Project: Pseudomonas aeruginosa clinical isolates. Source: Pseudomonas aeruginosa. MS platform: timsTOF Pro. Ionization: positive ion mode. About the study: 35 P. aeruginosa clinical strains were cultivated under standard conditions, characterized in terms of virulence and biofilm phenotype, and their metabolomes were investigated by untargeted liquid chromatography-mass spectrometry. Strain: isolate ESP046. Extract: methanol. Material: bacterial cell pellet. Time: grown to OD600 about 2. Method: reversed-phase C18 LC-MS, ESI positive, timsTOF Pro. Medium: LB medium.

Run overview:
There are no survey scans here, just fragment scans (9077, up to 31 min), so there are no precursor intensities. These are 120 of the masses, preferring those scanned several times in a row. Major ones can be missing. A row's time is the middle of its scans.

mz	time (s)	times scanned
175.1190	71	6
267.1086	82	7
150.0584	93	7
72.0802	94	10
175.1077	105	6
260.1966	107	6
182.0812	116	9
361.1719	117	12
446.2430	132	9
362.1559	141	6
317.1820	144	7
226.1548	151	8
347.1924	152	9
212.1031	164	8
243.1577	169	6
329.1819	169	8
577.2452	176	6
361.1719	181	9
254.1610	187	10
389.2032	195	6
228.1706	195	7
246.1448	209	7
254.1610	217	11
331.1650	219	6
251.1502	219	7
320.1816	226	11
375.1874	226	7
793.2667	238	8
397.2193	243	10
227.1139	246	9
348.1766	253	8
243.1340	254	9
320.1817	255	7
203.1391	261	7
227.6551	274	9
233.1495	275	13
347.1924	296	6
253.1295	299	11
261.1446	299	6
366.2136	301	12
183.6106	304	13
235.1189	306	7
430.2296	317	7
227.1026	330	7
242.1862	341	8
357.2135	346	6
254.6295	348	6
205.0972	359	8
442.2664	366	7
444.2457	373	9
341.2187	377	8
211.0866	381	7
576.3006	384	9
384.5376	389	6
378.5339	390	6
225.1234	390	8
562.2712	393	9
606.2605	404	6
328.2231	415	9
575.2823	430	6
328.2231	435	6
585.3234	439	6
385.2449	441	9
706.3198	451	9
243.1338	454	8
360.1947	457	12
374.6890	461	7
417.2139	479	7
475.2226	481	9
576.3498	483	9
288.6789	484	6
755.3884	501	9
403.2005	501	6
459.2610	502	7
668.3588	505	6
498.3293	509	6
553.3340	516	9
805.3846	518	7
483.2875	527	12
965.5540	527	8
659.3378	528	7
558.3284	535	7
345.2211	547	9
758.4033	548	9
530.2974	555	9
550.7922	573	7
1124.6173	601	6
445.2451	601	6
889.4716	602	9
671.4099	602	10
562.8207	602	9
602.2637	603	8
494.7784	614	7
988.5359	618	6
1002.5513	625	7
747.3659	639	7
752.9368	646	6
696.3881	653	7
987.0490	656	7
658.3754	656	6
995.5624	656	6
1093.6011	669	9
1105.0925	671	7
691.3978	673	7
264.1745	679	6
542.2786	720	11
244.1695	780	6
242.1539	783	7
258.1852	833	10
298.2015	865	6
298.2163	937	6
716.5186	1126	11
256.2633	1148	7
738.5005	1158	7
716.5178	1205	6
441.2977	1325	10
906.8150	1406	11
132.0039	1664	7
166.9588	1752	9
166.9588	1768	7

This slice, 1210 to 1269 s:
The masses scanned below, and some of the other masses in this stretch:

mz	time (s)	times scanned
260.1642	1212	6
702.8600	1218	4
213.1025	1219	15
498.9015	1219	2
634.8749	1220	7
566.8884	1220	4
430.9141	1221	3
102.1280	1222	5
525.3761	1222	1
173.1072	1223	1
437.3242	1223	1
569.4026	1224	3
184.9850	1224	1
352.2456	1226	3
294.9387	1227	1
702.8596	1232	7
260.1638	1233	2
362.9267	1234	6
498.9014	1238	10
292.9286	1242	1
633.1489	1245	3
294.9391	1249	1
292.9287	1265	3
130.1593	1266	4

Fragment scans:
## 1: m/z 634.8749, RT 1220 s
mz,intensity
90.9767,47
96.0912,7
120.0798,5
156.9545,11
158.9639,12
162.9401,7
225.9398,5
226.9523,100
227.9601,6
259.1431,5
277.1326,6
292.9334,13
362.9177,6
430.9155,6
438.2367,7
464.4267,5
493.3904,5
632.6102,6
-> Reads as salt cluster ion. A better scan would help confirm this.

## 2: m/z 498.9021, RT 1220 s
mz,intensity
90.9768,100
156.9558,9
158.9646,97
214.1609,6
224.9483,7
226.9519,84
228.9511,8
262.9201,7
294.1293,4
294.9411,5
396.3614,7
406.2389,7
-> Reads as salt cluster ion.

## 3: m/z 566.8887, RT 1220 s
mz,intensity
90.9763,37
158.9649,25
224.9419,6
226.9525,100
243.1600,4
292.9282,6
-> Reads as salt cluster ion.

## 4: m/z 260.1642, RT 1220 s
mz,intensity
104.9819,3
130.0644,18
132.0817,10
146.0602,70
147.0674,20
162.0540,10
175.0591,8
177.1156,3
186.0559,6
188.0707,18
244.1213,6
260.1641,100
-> [M+H]+ of C16H21NO2; best candidate, uncertain: 2-heptyl-3-hydroxy-4(1H)-Quinolone, CCCCCCCc1nc2ccccc2c(O)c1O. Class: Quinolines and derivatives. A better scan would help confirm this.
Structure candidates for C16H21NO2 [M+H]+, most likely first:
  2-heptyl-3-hydroxy-4(1H)-Quinolone, CCCCCCCc1nc2ccccc2c(O)c1O: 0.66
  something else: 0.34
Peak formulas, by exact mass:
  260.1641 = C16H22NO2+ precursor
  188.0707 = C11H10NO2+ (C5H12 lost)
  147.0674 = C9H9NO+•
  146.0602 = C9H8NO+ (C7H14O lost)
  132.0817 = C9H10N+ (C7H12O2 lost)
  130.0644 = C9H8N+ (C7H14O2 lost)

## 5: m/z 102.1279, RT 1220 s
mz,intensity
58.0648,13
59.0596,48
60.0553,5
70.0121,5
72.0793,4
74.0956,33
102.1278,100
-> Ion formula C6H16N+; adduct and structure open.

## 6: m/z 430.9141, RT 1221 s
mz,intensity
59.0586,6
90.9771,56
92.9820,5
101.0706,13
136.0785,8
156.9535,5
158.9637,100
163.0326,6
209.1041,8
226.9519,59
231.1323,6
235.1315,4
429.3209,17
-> Reads as salt cluster ion.

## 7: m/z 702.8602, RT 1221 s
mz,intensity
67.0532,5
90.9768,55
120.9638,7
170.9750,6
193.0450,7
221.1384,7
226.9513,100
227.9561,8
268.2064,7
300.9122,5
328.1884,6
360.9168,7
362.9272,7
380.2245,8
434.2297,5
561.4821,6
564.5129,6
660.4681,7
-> Reads as salt cluster ion. A better scan would help confirm this.

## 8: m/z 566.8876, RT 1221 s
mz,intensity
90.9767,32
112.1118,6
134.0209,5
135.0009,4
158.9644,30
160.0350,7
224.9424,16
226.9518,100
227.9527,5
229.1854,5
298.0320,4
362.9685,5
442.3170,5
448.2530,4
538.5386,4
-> Reads as salt cluster ion.

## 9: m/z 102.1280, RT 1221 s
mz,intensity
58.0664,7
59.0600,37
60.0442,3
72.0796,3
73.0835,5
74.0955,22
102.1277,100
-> Ion formula C6H16N+; adduct and structure open. A better scan would help confirm this.

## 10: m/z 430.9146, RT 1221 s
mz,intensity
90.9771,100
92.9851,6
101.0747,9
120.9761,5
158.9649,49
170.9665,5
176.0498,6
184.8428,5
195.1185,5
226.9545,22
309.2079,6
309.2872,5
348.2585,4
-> Reads as salt cluster ion.

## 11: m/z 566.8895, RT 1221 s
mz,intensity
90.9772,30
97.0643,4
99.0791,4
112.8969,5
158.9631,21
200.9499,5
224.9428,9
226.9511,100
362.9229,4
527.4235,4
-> Reads as salt cluster ion.

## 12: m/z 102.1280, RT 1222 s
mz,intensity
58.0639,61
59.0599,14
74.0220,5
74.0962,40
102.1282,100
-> Ion formula C6H16N+; adduct and structure open. A better scan would help confirm this.

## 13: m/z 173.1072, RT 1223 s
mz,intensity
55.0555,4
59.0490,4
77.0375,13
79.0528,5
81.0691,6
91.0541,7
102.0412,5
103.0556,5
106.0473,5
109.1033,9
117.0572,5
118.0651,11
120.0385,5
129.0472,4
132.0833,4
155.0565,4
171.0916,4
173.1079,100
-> Ion formula C11H13N2+; adduct and structure open.

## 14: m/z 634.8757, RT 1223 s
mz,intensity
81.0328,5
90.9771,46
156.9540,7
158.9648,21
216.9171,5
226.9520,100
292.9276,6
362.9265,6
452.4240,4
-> Reads as salt cluster ion.

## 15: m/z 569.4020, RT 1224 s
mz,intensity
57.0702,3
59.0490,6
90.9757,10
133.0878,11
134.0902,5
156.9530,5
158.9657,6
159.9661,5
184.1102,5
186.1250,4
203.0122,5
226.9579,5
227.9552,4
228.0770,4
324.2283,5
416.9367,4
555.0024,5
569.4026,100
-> By mass alone: 59.0490 C3H7O+, 57.0702 C4H9+. Formula: undetermined. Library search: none.

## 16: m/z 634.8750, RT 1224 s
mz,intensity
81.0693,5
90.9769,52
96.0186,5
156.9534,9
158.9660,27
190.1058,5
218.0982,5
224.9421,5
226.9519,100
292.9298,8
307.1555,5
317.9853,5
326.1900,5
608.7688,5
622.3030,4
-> Reads as salt cluster ion.

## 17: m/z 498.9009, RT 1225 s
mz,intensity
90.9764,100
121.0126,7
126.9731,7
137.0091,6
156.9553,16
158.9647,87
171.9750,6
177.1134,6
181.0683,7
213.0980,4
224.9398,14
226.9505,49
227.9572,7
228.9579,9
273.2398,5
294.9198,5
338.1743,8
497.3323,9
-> Reads as salt cluster ion.

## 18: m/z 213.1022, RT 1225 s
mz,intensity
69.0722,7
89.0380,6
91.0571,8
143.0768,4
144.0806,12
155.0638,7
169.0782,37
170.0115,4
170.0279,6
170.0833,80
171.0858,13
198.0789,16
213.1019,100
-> C13H13N2O+; most likely C13H12N2O as [M+H]+. No structure assigned. A better scan would help confirm this.
Peak formulas, by exact mass:
  213.1019 = C13H13N2O+ precursor
  198.0789 = C12H10N2O+•
  170.0833 = C11H10N2+•
  144.0806 = C10H10N+ (C3H3NO lost)
  89.0380 = C7H5+ (C6H8N2O lost)

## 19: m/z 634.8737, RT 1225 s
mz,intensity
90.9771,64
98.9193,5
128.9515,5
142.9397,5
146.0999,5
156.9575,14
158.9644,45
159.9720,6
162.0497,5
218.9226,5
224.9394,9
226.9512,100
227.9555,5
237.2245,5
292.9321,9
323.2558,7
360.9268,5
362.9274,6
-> Reads as salt cluster ion.

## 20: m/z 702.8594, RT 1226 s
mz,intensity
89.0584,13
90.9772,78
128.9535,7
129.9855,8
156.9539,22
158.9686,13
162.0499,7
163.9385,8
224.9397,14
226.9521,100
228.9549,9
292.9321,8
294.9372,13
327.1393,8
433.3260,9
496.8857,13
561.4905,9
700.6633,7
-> Reads as salt cluster ion. A better scan would help confirm this.

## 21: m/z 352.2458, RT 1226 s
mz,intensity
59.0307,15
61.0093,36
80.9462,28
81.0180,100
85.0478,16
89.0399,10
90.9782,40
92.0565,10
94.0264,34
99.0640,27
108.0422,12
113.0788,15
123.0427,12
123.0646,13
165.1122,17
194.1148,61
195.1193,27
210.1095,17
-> Ion formula probably C18H35NNaO4+.
Structure candidates for C18H35NO4 [M+Na]+, most likely first:
  CCCCCCCCC1OOC(CCCCCCCC(N)=O)O1 (in silico): 0.14
  something else: 0.86
Peak formulas, by exact mass:
  210.1095 = C9H17NNaO3+ (C9H18O lost)
  194.1148 = C9H17NNaO2+ (C9H18O2 lost)
  165.1122 = C7H17O4+ (C11H18NNa lost)
  123.0646 = C4H11O4+
  123.0427 = C5H8NaO2+
  108.0422 = C4H7NNaO+
  94.0264 = C3H5NNaO+

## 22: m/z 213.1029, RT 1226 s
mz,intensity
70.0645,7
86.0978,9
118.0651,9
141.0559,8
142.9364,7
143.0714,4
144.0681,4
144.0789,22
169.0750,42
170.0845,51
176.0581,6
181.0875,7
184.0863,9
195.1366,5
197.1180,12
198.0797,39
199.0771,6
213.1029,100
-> Ion formula C13H13N2O+; adduct and structure open. A better scan would help confirm this.

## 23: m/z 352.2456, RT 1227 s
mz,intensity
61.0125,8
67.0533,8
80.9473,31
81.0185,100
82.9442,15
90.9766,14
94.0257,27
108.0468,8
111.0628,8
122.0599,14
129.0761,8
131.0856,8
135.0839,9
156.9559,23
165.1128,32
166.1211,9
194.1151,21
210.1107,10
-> C18H35NNaO4+; most likely C18H35NO4 as [M+Na]+. No structure assigned. A better scan would help confirm this.
Structure candidates for C18H35NO4 [M+Na]+, most likely first:
  CCCCCCCCC1OOC(CCCCCCCC(N)=O)O1 (in silico): 0.14
  something else: 0.86
Peak formulas, by exact mass:
  210.1107 = C9H17NNaO3+ (C9H18O lost)
  194.1151 = C9H17NNaO2+ (C9H18O2 lost)
  166.1211 = C8H17NNaO+ (C10H18O3 lost)
  165.1128 = C7H17O4+ (C11H18NNa lost)
  131.0856 = C10H11+
  122.0599 = C7H8NO+
  94.0257 = C3H5NNaO+
  67.0533 = C5H7+

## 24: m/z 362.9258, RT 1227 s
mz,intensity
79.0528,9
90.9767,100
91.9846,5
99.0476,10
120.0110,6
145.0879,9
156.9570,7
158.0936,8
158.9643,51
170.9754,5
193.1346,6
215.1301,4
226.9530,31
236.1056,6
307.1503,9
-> Reads as salt cluster ion.

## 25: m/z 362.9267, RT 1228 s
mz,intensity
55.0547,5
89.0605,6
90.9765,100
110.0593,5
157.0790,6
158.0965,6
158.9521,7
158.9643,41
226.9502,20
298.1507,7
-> Reads as salt cluster ion.

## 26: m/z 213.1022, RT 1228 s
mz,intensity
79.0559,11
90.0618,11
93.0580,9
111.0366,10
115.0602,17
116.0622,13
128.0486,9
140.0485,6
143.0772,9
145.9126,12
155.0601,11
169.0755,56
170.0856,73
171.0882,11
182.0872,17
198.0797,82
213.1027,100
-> C13H13N2O+; most likely C13H12N2O as [M+H]+. No structure assigned. A better scan would help confirm this.
Structure candidates for C13H12N2O [M+H]+, most likely first:
  Harmine, COc1ccc2c(c1)[nH]c1c(C)nccc12: 0.35
  6-Methoxyharman, COc1ccc2[nH]c3c(C)nccc3c2c1: 0.14
  something else: 0.51
Peak formulas, by exact mass:
  213.1027 = C13H13N2O+ precursor
  198.0797 = C12H10N2O+•
  169.0755 = C11H9N2+ (C2H4O lost)
  155.0601 = C10H7N2+ (C3H6O lost)
  128.0486 = C9H6N+ (C4H7NO lost)
  116.0622 = C9H8+•
  93.0580 = C6H7N+•

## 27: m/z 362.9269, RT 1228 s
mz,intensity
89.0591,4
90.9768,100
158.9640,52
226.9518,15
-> Reads as salt cluster ion.

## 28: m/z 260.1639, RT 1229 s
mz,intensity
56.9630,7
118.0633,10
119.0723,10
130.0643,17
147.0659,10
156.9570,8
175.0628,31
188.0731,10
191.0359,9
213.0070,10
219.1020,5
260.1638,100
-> [M+H]+ of C16H21NO2; best candidate, uncertain: 2-heptyl-3-hydroxy-4(1H)-Quinolone, CCCCCCCc1nc2ccccc2c(O)c1O.

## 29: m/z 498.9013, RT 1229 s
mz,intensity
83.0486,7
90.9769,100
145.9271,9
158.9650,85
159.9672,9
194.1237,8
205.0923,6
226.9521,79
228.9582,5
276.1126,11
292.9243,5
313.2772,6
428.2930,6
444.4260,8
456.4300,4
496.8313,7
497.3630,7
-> Reads as salt cluster ion.

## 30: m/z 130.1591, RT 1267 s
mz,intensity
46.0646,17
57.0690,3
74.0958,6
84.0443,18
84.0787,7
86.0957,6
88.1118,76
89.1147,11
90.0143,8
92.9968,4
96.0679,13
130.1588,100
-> Ion formula C8H20N+; adduct and structure open. Class: Organonitrogen compounds.
Peak formulas, by exact mass:
  130.1588 = C8H20N+ precursor
  88.1118 = C5H14N+ (C3H6 lost)
  86.0957 = C5H12N+ (C3H8 lost)
  74.0958 = C4H12N+ (C4H8 lost)
  57.0690 = C4H9+ (C4H11N lost)
  46.0646 = C2H8N+ (C6H12 lost)

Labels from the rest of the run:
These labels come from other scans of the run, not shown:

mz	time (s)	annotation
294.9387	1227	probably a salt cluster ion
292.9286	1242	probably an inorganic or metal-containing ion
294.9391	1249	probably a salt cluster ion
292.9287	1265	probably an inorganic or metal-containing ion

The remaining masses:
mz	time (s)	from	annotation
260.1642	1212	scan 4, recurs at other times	tentatively 2-heptyl-3-hydroxy-4(1H)-Quinolone, C16H21NO2 [M+H]+ (perhaps background, or a peak's tail)
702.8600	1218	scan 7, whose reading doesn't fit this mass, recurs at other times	not assigned (perhaps background, or a peak's tail)
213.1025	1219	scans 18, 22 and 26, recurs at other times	probably C13H12N2O [M+H]+ (perhaps background, or a peak's tail)
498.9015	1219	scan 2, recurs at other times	probably a salt cluster ion (perhaps background, or a peak's tail)
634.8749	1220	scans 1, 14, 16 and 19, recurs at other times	probably a salt cluster ion (perhaps background, or a peak's tail)
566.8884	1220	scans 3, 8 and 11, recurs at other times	probably a salt cluster ion (perhaps background, or a peak's tail)
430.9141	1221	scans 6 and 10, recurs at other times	probably a salt cluster ion (perhaps background, or a peak's tail)
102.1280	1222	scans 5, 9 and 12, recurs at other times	probably C6H16N+ (perhaps background, or a peak's tail)
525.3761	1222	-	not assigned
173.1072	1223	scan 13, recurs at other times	probably C11H13N2+ (perhaps background, or a peak's tail)
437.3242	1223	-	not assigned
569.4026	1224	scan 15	not assigned
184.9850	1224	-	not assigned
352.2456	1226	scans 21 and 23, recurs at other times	probably C18H35NO4 [M+Na]+ (perhaps background, or a peak's tail)
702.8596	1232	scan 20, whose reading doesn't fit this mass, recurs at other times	not assigned (perhaps background, or a peak's tail)
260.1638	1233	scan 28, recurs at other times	tentatively 2-heptyl-3-hydroxy-4(1H)-Quinolone, C16H21NO2 [M+H]+ (perhaps background, or a peak's tail)
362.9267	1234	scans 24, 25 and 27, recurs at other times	probably a salt cluster ion (perhaps background, or a peak's tail)
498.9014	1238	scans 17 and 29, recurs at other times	probably a salt cluster ion (perhaps background, or a peak's tail)
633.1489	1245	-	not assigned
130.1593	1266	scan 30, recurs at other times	C8H20N+ (perhaps background, or a peak's tail)